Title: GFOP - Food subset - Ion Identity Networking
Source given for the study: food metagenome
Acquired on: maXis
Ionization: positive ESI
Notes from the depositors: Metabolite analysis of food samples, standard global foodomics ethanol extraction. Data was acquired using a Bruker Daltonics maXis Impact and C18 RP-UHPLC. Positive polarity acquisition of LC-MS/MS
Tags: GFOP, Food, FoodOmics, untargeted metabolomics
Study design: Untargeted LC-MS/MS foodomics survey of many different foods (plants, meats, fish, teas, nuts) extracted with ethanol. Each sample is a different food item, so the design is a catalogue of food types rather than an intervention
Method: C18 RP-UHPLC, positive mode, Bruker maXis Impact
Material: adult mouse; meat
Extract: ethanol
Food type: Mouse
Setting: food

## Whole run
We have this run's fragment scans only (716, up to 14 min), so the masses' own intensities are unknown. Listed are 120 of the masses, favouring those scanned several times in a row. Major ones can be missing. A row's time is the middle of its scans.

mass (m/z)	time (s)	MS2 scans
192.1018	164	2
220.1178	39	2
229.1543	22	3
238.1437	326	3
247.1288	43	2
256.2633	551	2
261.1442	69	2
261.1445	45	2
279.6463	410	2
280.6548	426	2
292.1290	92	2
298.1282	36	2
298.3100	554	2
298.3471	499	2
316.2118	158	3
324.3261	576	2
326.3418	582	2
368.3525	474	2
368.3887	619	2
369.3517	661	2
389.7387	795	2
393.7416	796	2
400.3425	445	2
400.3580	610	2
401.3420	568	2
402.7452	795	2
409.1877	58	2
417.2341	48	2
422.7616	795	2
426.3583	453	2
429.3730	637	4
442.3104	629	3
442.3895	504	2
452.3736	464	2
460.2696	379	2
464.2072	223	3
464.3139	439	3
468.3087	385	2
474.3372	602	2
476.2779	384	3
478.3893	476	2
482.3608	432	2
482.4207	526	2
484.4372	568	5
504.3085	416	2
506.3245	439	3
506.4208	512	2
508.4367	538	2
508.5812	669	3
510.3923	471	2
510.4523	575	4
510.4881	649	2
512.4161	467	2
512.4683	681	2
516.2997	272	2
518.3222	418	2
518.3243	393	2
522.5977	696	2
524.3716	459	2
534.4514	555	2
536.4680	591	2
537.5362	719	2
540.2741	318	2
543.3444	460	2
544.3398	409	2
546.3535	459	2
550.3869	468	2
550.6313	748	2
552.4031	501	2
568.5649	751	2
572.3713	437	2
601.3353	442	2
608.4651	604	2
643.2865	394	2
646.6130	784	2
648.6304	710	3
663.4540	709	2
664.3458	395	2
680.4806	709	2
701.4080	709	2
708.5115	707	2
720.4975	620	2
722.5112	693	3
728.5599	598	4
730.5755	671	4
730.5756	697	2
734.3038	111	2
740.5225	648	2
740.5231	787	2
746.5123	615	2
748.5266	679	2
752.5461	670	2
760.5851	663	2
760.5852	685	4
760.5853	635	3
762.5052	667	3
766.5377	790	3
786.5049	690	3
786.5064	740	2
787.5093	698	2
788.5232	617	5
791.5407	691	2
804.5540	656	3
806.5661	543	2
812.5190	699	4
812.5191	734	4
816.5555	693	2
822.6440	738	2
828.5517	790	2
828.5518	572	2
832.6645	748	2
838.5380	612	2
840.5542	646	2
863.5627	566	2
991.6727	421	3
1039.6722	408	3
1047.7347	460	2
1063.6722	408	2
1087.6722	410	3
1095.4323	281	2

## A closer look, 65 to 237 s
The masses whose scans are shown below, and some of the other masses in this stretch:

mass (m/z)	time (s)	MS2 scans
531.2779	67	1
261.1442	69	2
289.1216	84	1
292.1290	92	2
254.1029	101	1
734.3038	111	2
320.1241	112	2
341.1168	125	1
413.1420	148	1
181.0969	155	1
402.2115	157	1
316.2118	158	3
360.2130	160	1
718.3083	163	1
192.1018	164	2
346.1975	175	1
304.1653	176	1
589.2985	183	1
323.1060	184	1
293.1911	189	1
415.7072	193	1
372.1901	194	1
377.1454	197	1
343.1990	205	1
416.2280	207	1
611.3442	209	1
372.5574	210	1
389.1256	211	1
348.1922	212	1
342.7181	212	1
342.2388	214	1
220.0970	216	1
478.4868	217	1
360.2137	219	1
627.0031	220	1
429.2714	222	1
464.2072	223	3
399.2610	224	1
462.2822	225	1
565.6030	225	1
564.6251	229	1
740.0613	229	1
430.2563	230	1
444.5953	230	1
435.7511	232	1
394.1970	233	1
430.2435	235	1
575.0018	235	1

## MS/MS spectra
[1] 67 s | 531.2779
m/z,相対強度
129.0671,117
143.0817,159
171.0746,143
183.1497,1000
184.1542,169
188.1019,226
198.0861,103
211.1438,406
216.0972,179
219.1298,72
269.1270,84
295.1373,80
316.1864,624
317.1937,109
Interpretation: Ion formula probably C22H39N6O9+.
Peak formulas, by exact mass:
- m/z 143.0817 C6H11N2O2+
- m/z 171.0746 C5H9N5O2+•
- m/z 183.1497 C10H19N2O+
- m/z 198.0861 C6H10N6O2+•
- m/z 211.1438 C11H19N2O2+
- m/z 295.1373 C8H19N6O6+
- m/z 316.1864 C14H26N3O5+
- m/z 317.1937 C12H25N6O4+

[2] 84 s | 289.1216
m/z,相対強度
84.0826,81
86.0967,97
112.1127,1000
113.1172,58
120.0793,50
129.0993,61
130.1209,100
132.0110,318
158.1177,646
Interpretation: Tentative formulas, best first: C12H21N2O4S+, score 0.72. If right, neutral C12H20N2O4S, [M+H]+. Under C12H21N2O4S+: fragment formulas: 158.1177 C8H16NO2+, 132.0110 C4H6NO2S+, 112.1127 C7H14N+, 86.0967 C5H12N+.

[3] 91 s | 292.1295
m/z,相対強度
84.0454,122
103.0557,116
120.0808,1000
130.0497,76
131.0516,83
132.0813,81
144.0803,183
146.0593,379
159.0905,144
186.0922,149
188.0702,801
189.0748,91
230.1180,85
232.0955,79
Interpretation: By mass alone: 132.0813 C9H10N+, 130.0497 C5H8NO3+, 120.0808 C8H10N+. Commonly read as 120.0808 (phenylalanine immonium), though other structures fit.

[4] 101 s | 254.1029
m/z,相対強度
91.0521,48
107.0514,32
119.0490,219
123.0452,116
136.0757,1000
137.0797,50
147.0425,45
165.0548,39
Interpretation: [M+H]+ of C12H15NO5; best candidate, uncertain: N-Lactoyl-tyrosine (N-Lac-Tyr), CC(O)C(=O)NC(Cc1ccc(O)cc1)C(=O)O. Class: Carboxylic acids and derivatives.
Peak formulas, by exact mass:
- m/z 119.0490 C8H7O+
- m/z 123.0452 C7H7O2+
- m/z 136.0757 C8H10NO+
Candidates for C12H15NO5 [M+H]+, with the chance of each:
- N-Lactoyl-tyrosine (N-Lac-Tyr), CC(O)C(=O)NC(Cc1ccc(O)cc1)C(=O)O, p=0.67
- other, p=0.33

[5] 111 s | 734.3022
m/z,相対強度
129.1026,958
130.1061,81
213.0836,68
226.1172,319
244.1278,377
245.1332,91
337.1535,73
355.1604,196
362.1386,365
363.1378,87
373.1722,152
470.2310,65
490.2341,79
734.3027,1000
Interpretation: C29H48N7O13S+; most likely C29H47N7O13S as [M+H]+. No structure assigned.
Peak formulas, by exact mass:
- m/z 129.1026 C6H13N2O+
- m/z 213.0836 C4H13N4O6+
- m/z 734.3027 C29H48N7O13S+ (precursor)

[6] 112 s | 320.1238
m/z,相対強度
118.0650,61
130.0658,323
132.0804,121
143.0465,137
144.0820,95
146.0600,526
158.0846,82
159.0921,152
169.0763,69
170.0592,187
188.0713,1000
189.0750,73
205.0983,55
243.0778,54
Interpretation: Tentatively aspartyltryptophan, NC(CC(=O)O)C(=O)NC(Cc1c[nH]c2ccccc12)C(=O)O or a related isomer (C15H17N3O5, [M+H]+). Class: Carboxylic acids and derivatives.
Peak formulas, by exact mass:
- m/z 118.0650 C8H8N+
- m/z 130.0658 C9H8N+
- m/z 132.0804 C9H10N+
- m/z 146.0600 C9H8NO+
- m/z 159.0921 C10H11N2+
- m/z 169.0763 C11H9N2+
- m/z 188.0713 C11H10NO2+
- m/z 205.0983 C11H13N2O2+
- m/z 243.0778 C13H11N2O3+

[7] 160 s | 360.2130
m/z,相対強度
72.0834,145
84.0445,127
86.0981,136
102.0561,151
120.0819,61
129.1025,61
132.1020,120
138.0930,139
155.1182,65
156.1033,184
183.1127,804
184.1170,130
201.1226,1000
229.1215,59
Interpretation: By mass alone: 155.1182 C8H15N2O+, 132.1020 C6H14NO2+, 129.1025 C6H13N2O+, 84.0445 C4H6NO+.

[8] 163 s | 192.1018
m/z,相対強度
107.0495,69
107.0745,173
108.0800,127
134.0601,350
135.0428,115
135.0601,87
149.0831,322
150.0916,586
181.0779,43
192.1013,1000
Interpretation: Composition C11H14NO2+; not identified further. Class: Pyridines and derivatives.
Peak formulas, by exact mass:
- m/z 107.0495 C7H7O+
- m/z 108.0800 C7H10N+
- m/z 134.0601 C8H8NO+
- m/z 149.0831 C9H11NO+•
- m/z 150.0916 C9H12NO+
- m/z 192.1013 C11H14NO2+ (precursor)

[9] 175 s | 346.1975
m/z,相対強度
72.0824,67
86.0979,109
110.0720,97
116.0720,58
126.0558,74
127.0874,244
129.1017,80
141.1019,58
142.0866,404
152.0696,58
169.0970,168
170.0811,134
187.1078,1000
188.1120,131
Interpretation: Tentatively Asp-Val-Leu, CC(C)CC(NC(=O)C(NC(=O)C(N)CC(=O)O)C(C)C)C(=O)O or a related isomer (C15H27N3O6, [M+H]+). Class: Polypeptides.
Peak formulas, by exact mass:
- m/z 110.0720 C5H8N3+
- m/z 126.0558 C6H8NO2+
- m/z 127.0874 C6H11N2O+
- m/z 129.1017 C6H13N2O+
- m/z 141.1019 C7H13N2O+
- m/z 142.0866 C7H12NO2+
- m/z 169.0970 C8H13N2O2+
- m/z 170.0811 C8H12NO3+
- m/z 187.1078 C8H15N2O3+
Candidates for C15H27N3O6 [M+H]+, with the chance of each:
- Asp-Val-Leu, CC(C)CC(NC(=O)C(NC(=O)C(N)CC(=O)O)C(C)C)C(=O)O, p=0.17
- Asp-Val-Ile, CCC(C)C(NC(=O)C(NC(=O)C(N)CC(=O)O)C(C)C)C(=O)O, p=0.08
- other, p=0.75

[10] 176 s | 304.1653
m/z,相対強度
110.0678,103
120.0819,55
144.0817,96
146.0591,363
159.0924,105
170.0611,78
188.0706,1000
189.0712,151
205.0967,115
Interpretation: Tentatively Val-trp, CC(C)C(N)C(=O)NC(Cc1c[nH]c2ccccc12)C(=O)O or a related isomer (C16H21N3O3, [M+H]+). Class: Carboxylic acids and derivatives.
Peak formulas, by exact mass:
- m/z 120.0819 C8H10N+
- m/z 144.0817 C10H10N+
- m/z 159.0924 C10H11N2+
- m/z 170.0611 C11H8NO+
- m/z 188.0706 C11H10NO2+
- m/z 205.0967 C11H13N2O2+

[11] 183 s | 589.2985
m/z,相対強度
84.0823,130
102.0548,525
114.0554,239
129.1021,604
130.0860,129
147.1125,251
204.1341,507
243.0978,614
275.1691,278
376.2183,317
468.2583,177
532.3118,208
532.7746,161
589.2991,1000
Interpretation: Tentative formulas, best first: C28H41N6O8+, score 0.08. By mass alone: 147.1125 C6H15N2O2+, 129.1021 C6H13N2O+, 114.0554 C5H8NO2+, 102.0548 C4H8NO2+.

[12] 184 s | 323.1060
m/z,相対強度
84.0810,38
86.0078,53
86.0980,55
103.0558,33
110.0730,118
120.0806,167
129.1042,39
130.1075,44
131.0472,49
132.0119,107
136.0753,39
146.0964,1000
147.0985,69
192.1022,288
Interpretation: Tentative formulas, best first: C15H19N2O4S+, score 0.71. If right, neutral C15H18N2O4S, [M+H]+. Under C15H19N2O4S+: peaks explained: 192.1022 C11H14NO2+, 146.0964 C10H12N+, 132.0119 C4H6NO2S+, 120.0806 C8H10N+.

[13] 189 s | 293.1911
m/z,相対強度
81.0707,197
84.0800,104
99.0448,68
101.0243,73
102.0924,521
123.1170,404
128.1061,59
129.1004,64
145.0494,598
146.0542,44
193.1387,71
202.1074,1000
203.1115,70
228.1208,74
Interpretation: By mass alone: 123.1170 C9H15+.

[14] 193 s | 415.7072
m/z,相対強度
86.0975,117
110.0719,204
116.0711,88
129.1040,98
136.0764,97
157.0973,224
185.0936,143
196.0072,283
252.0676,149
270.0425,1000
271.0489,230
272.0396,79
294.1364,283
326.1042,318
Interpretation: By mass alone: 157.0973 C7H13N2O2+, 136.0764 C8H10NO+, 116.0711 C5H10NO2+.

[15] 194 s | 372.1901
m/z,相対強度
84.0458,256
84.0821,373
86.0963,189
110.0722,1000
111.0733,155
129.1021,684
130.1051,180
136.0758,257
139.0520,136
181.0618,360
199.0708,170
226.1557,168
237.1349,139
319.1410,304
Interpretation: Ion formula probably C18H27N3NaO4+.
Peak formulas, by exact mass:
- m/z 86.0963 C5H12N+
- m/z 110.0722 C5H8N3+
- m/z 129.1021 C6H13N2O+
- m/z 136.0758 C8H10NO+
- m/z 199.0708 C8H11N2O4+
- m/z 226.1557 C11H20N3O2+

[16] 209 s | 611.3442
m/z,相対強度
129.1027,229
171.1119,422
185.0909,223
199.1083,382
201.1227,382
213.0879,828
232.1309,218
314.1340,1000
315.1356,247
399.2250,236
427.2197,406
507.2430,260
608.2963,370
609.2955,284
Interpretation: By mass alone: 129.1027 C6H13N2O+.

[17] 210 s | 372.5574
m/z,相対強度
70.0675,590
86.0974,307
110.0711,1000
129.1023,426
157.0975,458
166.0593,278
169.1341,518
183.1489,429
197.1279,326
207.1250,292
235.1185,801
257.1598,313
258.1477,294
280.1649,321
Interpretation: By mass alone: 169.1341 C9H17N2O+, 157.0975 C7H13N2O2+, 129.1023 C6H13N2O+, 110.0711 C5H8N3+. Commonly read as 110.0711 (histidine immonium), though other structures fit.

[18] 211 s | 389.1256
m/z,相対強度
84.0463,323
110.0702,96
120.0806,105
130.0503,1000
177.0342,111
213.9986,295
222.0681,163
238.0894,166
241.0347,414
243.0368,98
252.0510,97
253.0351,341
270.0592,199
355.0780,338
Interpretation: By mass alone: 130.0503 C5H8NO3+, 120.0806 C8H10N+.

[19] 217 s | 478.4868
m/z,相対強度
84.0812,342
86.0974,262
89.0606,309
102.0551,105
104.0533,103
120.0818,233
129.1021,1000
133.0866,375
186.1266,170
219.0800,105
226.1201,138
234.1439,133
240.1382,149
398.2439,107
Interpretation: By mass alone: 133.0866 C6H13O3+, 129.1021 C6H13N2O+, 102.0551 C4H8NO2+, 84.0812 C5H10N+. Commonly read as 133.0866 (polyethylene glycol unit), 84.0812 (lysine or pipecolate immonium), though other structures fit.

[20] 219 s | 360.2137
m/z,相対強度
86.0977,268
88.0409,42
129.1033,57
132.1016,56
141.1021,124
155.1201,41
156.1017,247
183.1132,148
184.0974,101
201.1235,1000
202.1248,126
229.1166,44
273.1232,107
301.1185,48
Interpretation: C16H30N3O6+; most likely C16H29N3O6 as [M+H]+. No structure assigned. Class: Polypeptides.
Peak formulas, by exact mass:
- m/z 129.1033 C6H13N2O+
- m/z 132.1016 C6H14NO2+
- m/z 141.1021 C7H13N2O+
- m/z 156.1017 C8H14NO2+
- m/z 183.1132 C9H15N2O2+
- m/z 184.0974 C9H14NO3+
- m/z 201.1235 C9H17N2O3+
Candidates for C16H29N3O6 [M+H]+, with the chance of each:
- Asp-Ile-Ile, CCC(C)C(NC(=O)C(NC(=O)C(N)CC(=O)O)C(C)CC)C(=O)O, p=0.11
- Asp-Leu-Ile, CCC(C)C(NC(=O)C(CC(C)C)NC(=O)C(N)CC(=O)O)C(=O)O, p=0.08
- Asp-Leu-Leu, CC(C)CC(NC(=O)C(CC(C)C)NC(=O)C(N)CC(=O)O)C(=O)O, p=0.07
- Asp-Ile-Leu, CCC(C)C(NC(=O)C(N)CC(=O)O)C(=O)NC(CC(C)C)C(=O)O, p=0.07
- other, p=0.67

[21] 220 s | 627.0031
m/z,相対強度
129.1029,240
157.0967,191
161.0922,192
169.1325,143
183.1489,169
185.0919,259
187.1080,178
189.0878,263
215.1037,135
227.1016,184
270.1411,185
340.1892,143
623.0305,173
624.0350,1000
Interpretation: By mass alone: 161.0922 C6H13N2O3+, 129.1029 C6H13N2O+.

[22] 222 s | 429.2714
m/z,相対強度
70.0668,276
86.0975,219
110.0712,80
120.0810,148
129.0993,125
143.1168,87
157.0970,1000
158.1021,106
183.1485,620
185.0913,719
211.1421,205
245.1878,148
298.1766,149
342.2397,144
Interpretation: Ion formula probably C20H37N4O6+. This spectrum alone may not be enough to confirm it.
Peak formulas, by exact mass:
- m/z 86.0975 C5H12N+
- m/z 110.0712 C5H8N3+
- m/z 120.0810 C8H10N+
- m/z 157.0970 C7H13N2O2+
- m/z 183.1485 C10H19N2O+
- m/z 298.1766 C14H24N3O4+
- m/z 342.2397 C17H32N3O4+

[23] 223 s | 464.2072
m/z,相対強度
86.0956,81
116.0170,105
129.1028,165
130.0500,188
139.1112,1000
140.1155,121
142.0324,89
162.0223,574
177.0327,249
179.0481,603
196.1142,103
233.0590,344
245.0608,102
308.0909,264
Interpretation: [M+H]+ of C19H33N3O8S; probably 4-hydroxynonenal glutathione, CCCCCC(O)C(CC=O)SCC(NC(=O)CCC(N)C(=O)O)C(=O)NCC(=O)O or a near isomer. Class: Carboxylic acids and derivatives.
Peak formulas, by exact mass:
- m/z 86.0956 C5H12N+
- m/z 116.0170 C4H6NOS+
- m/z 129.1028 C6H13N2O+
- m/z 130.0500 C5H8NO3+
- m/z 139.1112 C9H15O+
- m/z 142.0324 C6H8NOS+
- m/z 162.0223 C5H8NO3S+
- m/z 177.0327 C5H9N2O3S+
- m/z 233.0590 C8H13N2O4S+
- m/z 245.0608 C17H9O2+
- m/z 308.0909 C10H18N3O6S+

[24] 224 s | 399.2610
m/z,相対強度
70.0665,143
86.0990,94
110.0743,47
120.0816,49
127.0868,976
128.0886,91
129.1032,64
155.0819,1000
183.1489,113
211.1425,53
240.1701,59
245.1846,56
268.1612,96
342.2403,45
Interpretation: C19H35N4O5+; most likely C19H34N4O5 as [M+H]+. No structure assigned. Class: Polypeptides.
Peak formulas, by exact mass:
- m/z 120.0816 C8H10N+
- m/z 127.0868 C6H11N2O+
- m/z 129.1032 C6H13N2O+
- m/z 155.0819 C7H11N2O2+
- m/z 183.1489 C10H19N2O+
- m/z 240.1701 C12H22N3O2+

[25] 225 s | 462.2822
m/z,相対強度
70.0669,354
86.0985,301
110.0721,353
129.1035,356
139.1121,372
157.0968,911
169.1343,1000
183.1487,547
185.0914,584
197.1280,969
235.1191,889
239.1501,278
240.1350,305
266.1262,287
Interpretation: By mass alone: 169.1343 C9H17N2O+, 139.1121 C9H15O+.

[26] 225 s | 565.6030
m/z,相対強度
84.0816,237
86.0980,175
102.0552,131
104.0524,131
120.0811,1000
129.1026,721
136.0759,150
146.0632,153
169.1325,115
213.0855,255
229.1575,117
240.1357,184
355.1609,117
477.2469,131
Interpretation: Tentative formulas, best first: C37H77N2O+, score 0.12. By mass alone: 136.0759 C8H10NO+, 129.1026 C6H13N2O+, 120.0811 C8H10N+, 102.0552 C4H8NO2+. Commonly read as 120.0811 (phenylalanine immonium), though other structures fit.

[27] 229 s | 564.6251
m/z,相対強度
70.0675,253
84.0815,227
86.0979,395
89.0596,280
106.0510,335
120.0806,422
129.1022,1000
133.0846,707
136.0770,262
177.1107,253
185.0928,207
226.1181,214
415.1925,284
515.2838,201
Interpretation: By mass alone: 129.1022 C6H13N2O+, 120.0806 C8H10N+, 89.0596 C4H9O2+. Commonly read as 120.0806 (phenylalanine immonium), 89.0596 (polyethylene glycol unit), though other structures fit.

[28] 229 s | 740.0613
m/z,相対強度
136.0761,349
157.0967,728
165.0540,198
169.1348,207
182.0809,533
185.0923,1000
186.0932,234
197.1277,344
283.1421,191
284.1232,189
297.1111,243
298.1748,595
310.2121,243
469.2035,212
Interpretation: By mass alone: 136.0761 C8H10NO+. Commonly read as 136.0761 (tyrosine immonium), though other structures fit.

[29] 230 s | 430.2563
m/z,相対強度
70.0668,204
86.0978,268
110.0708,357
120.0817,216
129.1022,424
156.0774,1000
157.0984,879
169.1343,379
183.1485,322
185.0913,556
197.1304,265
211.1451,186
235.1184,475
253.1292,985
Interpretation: By mass alone: 169.1343 C9H17N2O+, 156.0774 C6H10N3O2+, 129.1022 C6H13N2O+.

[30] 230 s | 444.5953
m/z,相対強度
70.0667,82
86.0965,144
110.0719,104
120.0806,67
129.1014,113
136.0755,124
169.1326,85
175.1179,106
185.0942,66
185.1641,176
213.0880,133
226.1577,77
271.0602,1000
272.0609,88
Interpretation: By mass alone: 120.0806 C8H10N+, 86.0965 C5H12N+.

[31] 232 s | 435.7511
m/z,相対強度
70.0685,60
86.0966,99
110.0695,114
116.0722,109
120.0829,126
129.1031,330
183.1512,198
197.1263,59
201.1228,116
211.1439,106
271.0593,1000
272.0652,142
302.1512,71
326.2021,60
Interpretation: By mass alone: 86.0966 C5H12N+.

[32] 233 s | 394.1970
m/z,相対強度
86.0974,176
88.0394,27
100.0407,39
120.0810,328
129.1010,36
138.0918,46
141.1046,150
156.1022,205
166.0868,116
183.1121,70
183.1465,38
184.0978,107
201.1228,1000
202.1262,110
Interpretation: Tentatively Asp-Ile-Phe, CCC(C)C(NC(=O)C(N)CC(=O)O)C(=O)NC(Cc1ccccc1)C(=O)O or a related isomer (C19H27N3O6, [M+H]+). Class: Polypeptides.
Peak formulas, by exact mass:
- m/z 86.0974 C5H12N+
- m/z 120.0810 C8H10N+
- m/z 138.0918 C8H12NO+
- m/z 156.1022 C8H14NO2+
- m/z 166.0868 C9H12NO2+
- m/z 183.1121 C9H15N2O2+
- m/z 184.0978 C9H14NO3+
- m/z 201.1228 C9H17N2O3+

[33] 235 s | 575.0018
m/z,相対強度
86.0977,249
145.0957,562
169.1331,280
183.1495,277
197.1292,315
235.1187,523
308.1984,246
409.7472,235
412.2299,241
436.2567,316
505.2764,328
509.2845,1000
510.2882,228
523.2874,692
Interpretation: No annotation.

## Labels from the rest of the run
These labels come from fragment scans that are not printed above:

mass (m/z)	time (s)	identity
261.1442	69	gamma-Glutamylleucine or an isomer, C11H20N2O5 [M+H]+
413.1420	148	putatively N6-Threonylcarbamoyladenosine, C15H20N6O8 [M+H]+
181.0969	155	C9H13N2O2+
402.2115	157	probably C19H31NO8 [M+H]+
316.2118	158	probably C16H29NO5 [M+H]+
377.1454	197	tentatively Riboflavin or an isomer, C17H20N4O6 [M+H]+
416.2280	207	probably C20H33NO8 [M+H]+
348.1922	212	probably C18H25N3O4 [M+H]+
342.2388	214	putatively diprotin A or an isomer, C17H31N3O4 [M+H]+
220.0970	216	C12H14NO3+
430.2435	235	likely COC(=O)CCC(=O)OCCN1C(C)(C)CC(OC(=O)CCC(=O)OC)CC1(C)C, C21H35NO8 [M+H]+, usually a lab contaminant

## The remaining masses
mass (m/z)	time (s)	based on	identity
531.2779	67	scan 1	tentatively C22H39N6O9+
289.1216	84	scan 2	unassigned
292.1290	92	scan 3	unassigned
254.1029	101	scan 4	tentatively N-Lactoyl-tyrosine (N-Lac-Tyr), C12H15NO5 [M+H]+
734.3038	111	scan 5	probably C29H47N7O13S [M+H]+
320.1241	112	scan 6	tentatively aspartyltryptophan or an isomer, C15H17N3O5 [M+H]+
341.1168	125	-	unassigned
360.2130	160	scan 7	unassigned
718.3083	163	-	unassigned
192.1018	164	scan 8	C11H14NO2+
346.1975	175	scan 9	tentatively Asp-Val-Leu or an isomer, C15H27N3O6 [M+H]+
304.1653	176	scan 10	tentatively Val-trp or an isomer, C16H21N3O3 [M+H]+
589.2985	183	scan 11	unassigned
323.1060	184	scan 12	unassigned
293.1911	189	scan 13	unassigned
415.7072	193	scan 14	unassigned
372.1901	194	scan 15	tentatively C18H27N3NaO4+
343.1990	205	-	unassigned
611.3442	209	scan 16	unassigned
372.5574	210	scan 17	unassigned
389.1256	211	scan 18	unassigned
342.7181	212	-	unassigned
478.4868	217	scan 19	unassigned
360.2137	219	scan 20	probably C16H29N3O6 [M+H]+
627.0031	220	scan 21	unassigned
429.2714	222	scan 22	tentatively C20H37N4O6+
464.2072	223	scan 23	likely 4-hydroxynonenal glutathione or an isomer, C19H33N3O8S [M+H]+
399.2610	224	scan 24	probably C19H34N4O5 [M+H]+
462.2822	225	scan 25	unassigned
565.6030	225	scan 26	unassigned
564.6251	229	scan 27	unassigned
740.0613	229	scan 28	unassigned
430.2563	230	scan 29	unassigned
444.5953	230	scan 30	unassigned
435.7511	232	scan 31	unassigned
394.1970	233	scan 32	tentatively Asp-Ile-Phe or an isomer, C19H27N3O6 [M+H]+
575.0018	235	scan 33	unassigned